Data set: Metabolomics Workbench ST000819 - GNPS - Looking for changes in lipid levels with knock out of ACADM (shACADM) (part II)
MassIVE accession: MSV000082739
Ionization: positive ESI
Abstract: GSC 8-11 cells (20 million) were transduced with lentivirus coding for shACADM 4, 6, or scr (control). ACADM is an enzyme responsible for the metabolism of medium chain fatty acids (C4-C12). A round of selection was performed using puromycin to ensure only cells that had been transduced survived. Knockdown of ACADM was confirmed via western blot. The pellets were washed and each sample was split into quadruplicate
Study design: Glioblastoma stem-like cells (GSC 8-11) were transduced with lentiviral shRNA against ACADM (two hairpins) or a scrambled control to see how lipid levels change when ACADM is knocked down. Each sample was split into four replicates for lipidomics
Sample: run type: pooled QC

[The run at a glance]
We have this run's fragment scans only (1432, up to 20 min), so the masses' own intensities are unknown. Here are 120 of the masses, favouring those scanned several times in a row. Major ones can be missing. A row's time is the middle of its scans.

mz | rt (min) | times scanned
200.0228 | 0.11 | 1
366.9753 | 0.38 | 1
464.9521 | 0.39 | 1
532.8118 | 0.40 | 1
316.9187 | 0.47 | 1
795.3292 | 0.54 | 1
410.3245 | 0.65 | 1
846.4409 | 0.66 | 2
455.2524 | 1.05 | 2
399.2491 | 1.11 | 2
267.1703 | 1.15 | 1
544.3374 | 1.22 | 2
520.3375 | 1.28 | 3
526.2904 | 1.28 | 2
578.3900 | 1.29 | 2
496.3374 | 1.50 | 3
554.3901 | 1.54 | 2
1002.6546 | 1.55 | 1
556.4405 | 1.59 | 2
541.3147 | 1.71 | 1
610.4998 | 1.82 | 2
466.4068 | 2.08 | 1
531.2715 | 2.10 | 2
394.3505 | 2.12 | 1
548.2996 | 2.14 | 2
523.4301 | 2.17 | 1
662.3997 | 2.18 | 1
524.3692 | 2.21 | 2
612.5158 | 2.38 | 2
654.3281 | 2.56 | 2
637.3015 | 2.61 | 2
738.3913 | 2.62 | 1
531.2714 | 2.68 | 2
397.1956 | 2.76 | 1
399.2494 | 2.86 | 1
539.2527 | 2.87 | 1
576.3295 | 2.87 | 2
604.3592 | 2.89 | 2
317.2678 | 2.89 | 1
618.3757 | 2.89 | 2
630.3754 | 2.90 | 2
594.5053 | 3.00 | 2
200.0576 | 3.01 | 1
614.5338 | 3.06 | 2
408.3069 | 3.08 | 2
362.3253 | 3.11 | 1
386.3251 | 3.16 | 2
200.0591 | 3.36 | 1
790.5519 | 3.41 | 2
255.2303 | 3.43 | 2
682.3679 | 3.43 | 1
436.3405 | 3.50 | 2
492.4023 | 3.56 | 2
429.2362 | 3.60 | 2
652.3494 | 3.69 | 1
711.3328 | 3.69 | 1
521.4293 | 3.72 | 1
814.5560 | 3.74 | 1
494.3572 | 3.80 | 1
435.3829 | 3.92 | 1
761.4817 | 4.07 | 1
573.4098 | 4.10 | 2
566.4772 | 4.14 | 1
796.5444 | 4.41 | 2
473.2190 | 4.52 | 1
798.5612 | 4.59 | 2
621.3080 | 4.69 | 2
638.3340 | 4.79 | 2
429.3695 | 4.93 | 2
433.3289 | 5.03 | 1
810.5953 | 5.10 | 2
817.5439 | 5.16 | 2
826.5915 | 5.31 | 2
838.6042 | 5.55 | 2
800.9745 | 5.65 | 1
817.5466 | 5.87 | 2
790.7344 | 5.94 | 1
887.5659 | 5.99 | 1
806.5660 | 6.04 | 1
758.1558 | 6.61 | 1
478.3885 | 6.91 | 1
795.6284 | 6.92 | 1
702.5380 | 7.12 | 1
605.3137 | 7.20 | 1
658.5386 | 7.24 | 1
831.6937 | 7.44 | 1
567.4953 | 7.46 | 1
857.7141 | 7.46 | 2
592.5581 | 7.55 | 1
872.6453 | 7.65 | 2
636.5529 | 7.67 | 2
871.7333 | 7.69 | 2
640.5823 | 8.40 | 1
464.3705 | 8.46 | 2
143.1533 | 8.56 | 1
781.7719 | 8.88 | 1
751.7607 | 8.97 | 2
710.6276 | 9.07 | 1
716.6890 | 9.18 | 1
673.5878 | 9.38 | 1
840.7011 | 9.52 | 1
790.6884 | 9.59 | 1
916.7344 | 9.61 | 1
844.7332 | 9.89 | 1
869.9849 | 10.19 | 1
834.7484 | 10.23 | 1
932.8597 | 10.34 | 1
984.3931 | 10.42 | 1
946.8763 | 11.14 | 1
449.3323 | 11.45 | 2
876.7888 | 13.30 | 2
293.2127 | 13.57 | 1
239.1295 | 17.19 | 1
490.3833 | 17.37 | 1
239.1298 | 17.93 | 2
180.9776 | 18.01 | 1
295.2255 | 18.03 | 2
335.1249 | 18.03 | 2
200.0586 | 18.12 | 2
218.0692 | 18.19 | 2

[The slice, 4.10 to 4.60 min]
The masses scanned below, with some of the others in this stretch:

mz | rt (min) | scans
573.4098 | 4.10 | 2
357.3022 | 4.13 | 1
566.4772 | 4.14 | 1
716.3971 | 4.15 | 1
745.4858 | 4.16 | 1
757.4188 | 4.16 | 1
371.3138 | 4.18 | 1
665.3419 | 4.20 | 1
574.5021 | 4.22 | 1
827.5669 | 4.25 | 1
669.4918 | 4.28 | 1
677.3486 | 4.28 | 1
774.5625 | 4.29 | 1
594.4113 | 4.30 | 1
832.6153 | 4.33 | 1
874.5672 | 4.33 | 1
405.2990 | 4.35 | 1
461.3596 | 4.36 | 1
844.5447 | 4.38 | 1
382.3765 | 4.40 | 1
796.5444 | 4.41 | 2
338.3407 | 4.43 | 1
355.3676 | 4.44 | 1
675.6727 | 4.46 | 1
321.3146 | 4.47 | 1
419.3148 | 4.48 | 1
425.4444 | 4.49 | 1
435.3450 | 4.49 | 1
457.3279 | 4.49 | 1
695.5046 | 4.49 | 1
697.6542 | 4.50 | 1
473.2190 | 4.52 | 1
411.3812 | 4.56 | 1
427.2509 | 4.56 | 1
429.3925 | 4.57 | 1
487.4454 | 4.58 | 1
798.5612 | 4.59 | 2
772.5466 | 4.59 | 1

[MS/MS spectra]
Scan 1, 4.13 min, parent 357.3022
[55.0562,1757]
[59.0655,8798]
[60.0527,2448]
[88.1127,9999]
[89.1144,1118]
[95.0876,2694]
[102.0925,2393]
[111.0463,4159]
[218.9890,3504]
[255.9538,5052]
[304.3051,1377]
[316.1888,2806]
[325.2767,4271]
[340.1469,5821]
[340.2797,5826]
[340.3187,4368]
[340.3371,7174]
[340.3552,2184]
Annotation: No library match. Formula: undetermined. Mass differences fit CH4O to 325.2767. Fragments with one fitting formula: 88.1127 C5H14N+.

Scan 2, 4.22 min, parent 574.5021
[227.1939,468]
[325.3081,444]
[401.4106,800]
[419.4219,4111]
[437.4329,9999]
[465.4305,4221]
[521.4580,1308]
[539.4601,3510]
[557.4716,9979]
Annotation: C33H68NO6+; most likely C33H64O6 as [M+NH4]+. No structure assigned.

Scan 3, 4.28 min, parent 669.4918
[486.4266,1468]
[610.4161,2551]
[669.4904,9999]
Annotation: Tentatively the lipid SM 30:1;O2 (C35H71N2O6P, [M+Na]+).
Peak assignments:
  610.4161 = C32H62NNaO6P+ (C3H9N lost)
  669.4904 = precursor

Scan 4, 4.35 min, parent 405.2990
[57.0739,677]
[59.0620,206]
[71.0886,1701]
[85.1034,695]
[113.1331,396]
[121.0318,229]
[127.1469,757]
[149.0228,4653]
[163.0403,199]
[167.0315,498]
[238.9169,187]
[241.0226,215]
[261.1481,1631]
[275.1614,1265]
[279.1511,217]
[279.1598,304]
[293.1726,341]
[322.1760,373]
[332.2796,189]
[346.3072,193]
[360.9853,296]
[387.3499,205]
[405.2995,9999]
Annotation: C25H41O4+; most likely C25H40O4 as [M+H]+. No structure assigned. Likely class: Benzene and substituted derivatives. This scan alone may not settle the call.
Peak assignments:
  113.1331 = C8H17+
  127.1469 = C9H19+
  149.0228 = C8H5O3+
  261.1481 = C16H21O3+ (C9H20O lost)
  279.1598 = C16H23O4+ (C9H18 lost)
  293.1726 = C17H25O4+ (C8H16 lost)
  405.2995 = precursor

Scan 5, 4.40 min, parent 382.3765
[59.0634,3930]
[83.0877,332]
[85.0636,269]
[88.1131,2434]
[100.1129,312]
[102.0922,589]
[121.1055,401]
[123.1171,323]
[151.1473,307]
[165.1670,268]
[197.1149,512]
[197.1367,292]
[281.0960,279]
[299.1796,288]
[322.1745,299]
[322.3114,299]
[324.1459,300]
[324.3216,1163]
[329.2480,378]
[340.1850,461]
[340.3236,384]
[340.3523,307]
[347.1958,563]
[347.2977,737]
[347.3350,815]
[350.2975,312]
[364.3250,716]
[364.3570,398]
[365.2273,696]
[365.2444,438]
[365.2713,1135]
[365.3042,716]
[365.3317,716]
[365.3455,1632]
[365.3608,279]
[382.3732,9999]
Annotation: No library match. Formula: undetermined. Fragments with one fitting formula: 123.1171 C9H15+, 102.0922 C5H12NO+, 100.1129 C6H14N+, 88.1131 C5H14N+.

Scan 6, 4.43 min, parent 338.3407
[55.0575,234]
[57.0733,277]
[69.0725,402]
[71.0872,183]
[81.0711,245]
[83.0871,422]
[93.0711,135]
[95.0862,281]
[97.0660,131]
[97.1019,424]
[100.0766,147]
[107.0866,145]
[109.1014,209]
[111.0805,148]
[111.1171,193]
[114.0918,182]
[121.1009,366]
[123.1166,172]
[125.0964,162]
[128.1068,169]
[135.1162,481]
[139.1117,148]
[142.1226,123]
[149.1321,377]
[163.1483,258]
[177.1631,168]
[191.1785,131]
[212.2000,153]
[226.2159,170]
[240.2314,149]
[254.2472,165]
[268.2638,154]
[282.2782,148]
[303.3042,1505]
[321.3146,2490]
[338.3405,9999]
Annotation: Composition C22H44NO+; not identified further. Likely class: Fatty Acyls.
Peak assignments:
  95.0862 = C7H11+
  97.1019 = C7H13+
  100.0766 = C5H10NO+
  107.0866 = C8H11+
  109.1014 = C8H13+
  111.0805 = C7H11O+
  111.1171 = C8H15+
  114.0918 = C6H12NO+
  121.1009 = C9H13+
  123.1166 = C9H15+
  125.0964 = C8H13O+
  128.1068 = C7H14NO+
  135.1162 = C10H15+
  139.1117 = C9H15O+ (C13H29N lost)
  142.1226 = C8H16NO+ (C14H28 lost)
  149.1321 = C11H17+
  163.1483 = C12H19+
  177.1631 = C13H21+
  212.2000 = C13H26NO+ (C9H18 lost)
  226.2159 = C14H28NO+ (C8H16 lost)
  240.2314 = C15H30NO+ (C7H14 lost)
  254.2472 = C16H32NO+ (C6H12 lost)
  268.2638 = C17H34NO+ (C5H10 lost)
  282.2782 = C18H36NO+ (C4H8 lost)
  303.3042 = C22H39+ (H2O + NH3 lost)
  321.3146 = C22H41O+ (NH3 lost)
  338.3405 = precursor

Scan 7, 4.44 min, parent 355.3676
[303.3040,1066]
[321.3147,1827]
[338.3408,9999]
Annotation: Best ion formula, uncertain: C22H47N2O+.
Peak assignments:
  338.3408 = C22H44NO+ (NH3 lost)

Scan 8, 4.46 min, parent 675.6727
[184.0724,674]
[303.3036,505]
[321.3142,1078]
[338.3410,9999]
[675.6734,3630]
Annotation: Composition C44H87N2O2+; not identified further. Likely class: Fatty Acyls.
Peak assignments:
  303.3036 = C22H39+
  321.3142 = C22H41O+
  338.3410 = C22H44NO+
  675.6734 = precursor

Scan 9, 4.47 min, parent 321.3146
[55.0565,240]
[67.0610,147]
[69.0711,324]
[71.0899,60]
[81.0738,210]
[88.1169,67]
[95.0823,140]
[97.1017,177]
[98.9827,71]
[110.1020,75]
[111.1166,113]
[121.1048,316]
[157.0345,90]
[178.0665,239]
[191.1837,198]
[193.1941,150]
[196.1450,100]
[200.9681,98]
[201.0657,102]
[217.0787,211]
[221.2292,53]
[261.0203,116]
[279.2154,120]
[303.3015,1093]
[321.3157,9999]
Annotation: Best ion formula, uncertain: C22H41O+.

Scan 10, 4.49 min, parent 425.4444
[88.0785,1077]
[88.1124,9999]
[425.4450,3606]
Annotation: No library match. Candidate ion formulas, none certain: C27H57N2O+, score 0.30. Fragments with one fitting formula: 88.1124 C5H14N+.

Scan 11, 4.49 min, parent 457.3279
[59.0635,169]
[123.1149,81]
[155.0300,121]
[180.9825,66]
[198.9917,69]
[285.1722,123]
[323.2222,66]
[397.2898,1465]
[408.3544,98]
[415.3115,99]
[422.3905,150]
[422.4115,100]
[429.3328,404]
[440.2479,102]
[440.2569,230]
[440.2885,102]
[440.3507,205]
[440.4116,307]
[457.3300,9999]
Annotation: Best ion formula, uncertain: C27H46NaO4+. This ion alone may not settle the call.

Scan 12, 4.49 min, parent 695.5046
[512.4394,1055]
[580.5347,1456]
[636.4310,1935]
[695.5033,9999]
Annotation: Lipid SM 32:2;O2 (C37H73N2O6P, [M+Na]+); chains and positions are not fixed.
Peak assignments:
  636.4310 = C34H64NNaO6P+ (C3H9N lost)
  695.5033 = precursor

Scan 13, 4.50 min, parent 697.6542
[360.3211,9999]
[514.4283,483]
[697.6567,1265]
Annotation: Best ion formula, uncertain: C44H86N2NaO2+. This ion alone may not settle the call.
Peak assignments:
  360.3211 = C22H43NNaO+
  697.6567 = precursor

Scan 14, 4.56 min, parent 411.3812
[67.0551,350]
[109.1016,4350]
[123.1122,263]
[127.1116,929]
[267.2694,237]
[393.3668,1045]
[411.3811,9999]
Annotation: Composition C26H51O3+; not identified further. This ion alone may not settle the call.
Peak assignments:
  67.0551 = C5H7+
  109.1016 = C8H13+
  127.1116 = C8H15O+
  267.2694 = C18H35O+ (C8H16O2 lost)
  411.3811 = precursor

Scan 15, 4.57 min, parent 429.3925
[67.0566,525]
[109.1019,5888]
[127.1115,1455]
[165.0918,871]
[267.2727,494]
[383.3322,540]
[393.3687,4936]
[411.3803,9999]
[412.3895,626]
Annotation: C26H53O4+; most likely C26H52O4 as [M+H]+. No structure assigned. Likely class: Fatty Acyls.
Peak assignments:
  109.1019 = C8H13+
  127.1115 = C8H15O+
  411.3803 = C26H51O3+ (H2O lost)

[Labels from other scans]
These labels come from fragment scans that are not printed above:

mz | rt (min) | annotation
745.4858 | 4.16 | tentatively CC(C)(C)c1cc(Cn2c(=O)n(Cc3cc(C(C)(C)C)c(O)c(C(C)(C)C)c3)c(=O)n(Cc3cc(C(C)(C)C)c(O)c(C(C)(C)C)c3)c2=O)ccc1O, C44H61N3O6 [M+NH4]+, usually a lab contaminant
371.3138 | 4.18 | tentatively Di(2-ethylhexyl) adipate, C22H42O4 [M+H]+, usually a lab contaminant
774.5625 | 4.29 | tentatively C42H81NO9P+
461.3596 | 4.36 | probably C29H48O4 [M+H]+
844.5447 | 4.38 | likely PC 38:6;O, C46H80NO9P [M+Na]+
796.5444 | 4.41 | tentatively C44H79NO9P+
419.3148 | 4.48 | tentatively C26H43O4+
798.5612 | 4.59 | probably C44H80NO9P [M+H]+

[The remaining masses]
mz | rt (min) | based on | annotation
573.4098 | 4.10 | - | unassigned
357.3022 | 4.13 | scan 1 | unassigned
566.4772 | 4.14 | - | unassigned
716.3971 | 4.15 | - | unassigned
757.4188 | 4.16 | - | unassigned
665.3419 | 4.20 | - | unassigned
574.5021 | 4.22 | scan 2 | probably C33H64O6 [M+NH4]+
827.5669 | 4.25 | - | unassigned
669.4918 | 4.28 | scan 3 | tentatively SM 30:1;O2, C35H71N2O6P [M+Na]+
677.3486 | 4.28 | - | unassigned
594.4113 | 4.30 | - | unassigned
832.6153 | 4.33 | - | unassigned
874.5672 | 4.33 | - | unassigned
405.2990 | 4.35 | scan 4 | probably C25H40O4 [M+H]+
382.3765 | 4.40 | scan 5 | unassigned
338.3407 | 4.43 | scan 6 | C22H44NO+
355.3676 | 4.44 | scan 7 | tentatively C22H47N2O+
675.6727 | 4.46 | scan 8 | C44H87N2O2+
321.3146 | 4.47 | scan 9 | tentatively C22H41O+
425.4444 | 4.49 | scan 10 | unassigned
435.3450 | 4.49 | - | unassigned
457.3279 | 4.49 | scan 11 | tentatively C27H46NaO4+
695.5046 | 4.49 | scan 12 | SM 32:2;O2, C37H73N2O6P [M+Na]+
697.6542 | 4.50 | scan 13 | tentatively C44H86N2NaO2+
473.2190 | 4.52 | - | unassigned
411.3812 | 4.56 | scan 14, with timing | probably [M+H-H2O]+ of the molecule that gives 429.3925 (C26H52O4)
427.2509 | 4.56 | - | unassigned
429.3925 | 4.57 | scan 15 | probably C26H52O4 [M+H]+
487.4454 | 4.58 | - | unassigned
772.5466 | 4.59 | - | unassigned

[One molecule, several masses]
- At 4.57 min, 2 masses probably come from one molecule, C26H52O4: 429.3925 [M+H]+ and 411.3812 [M+H-H2O]+.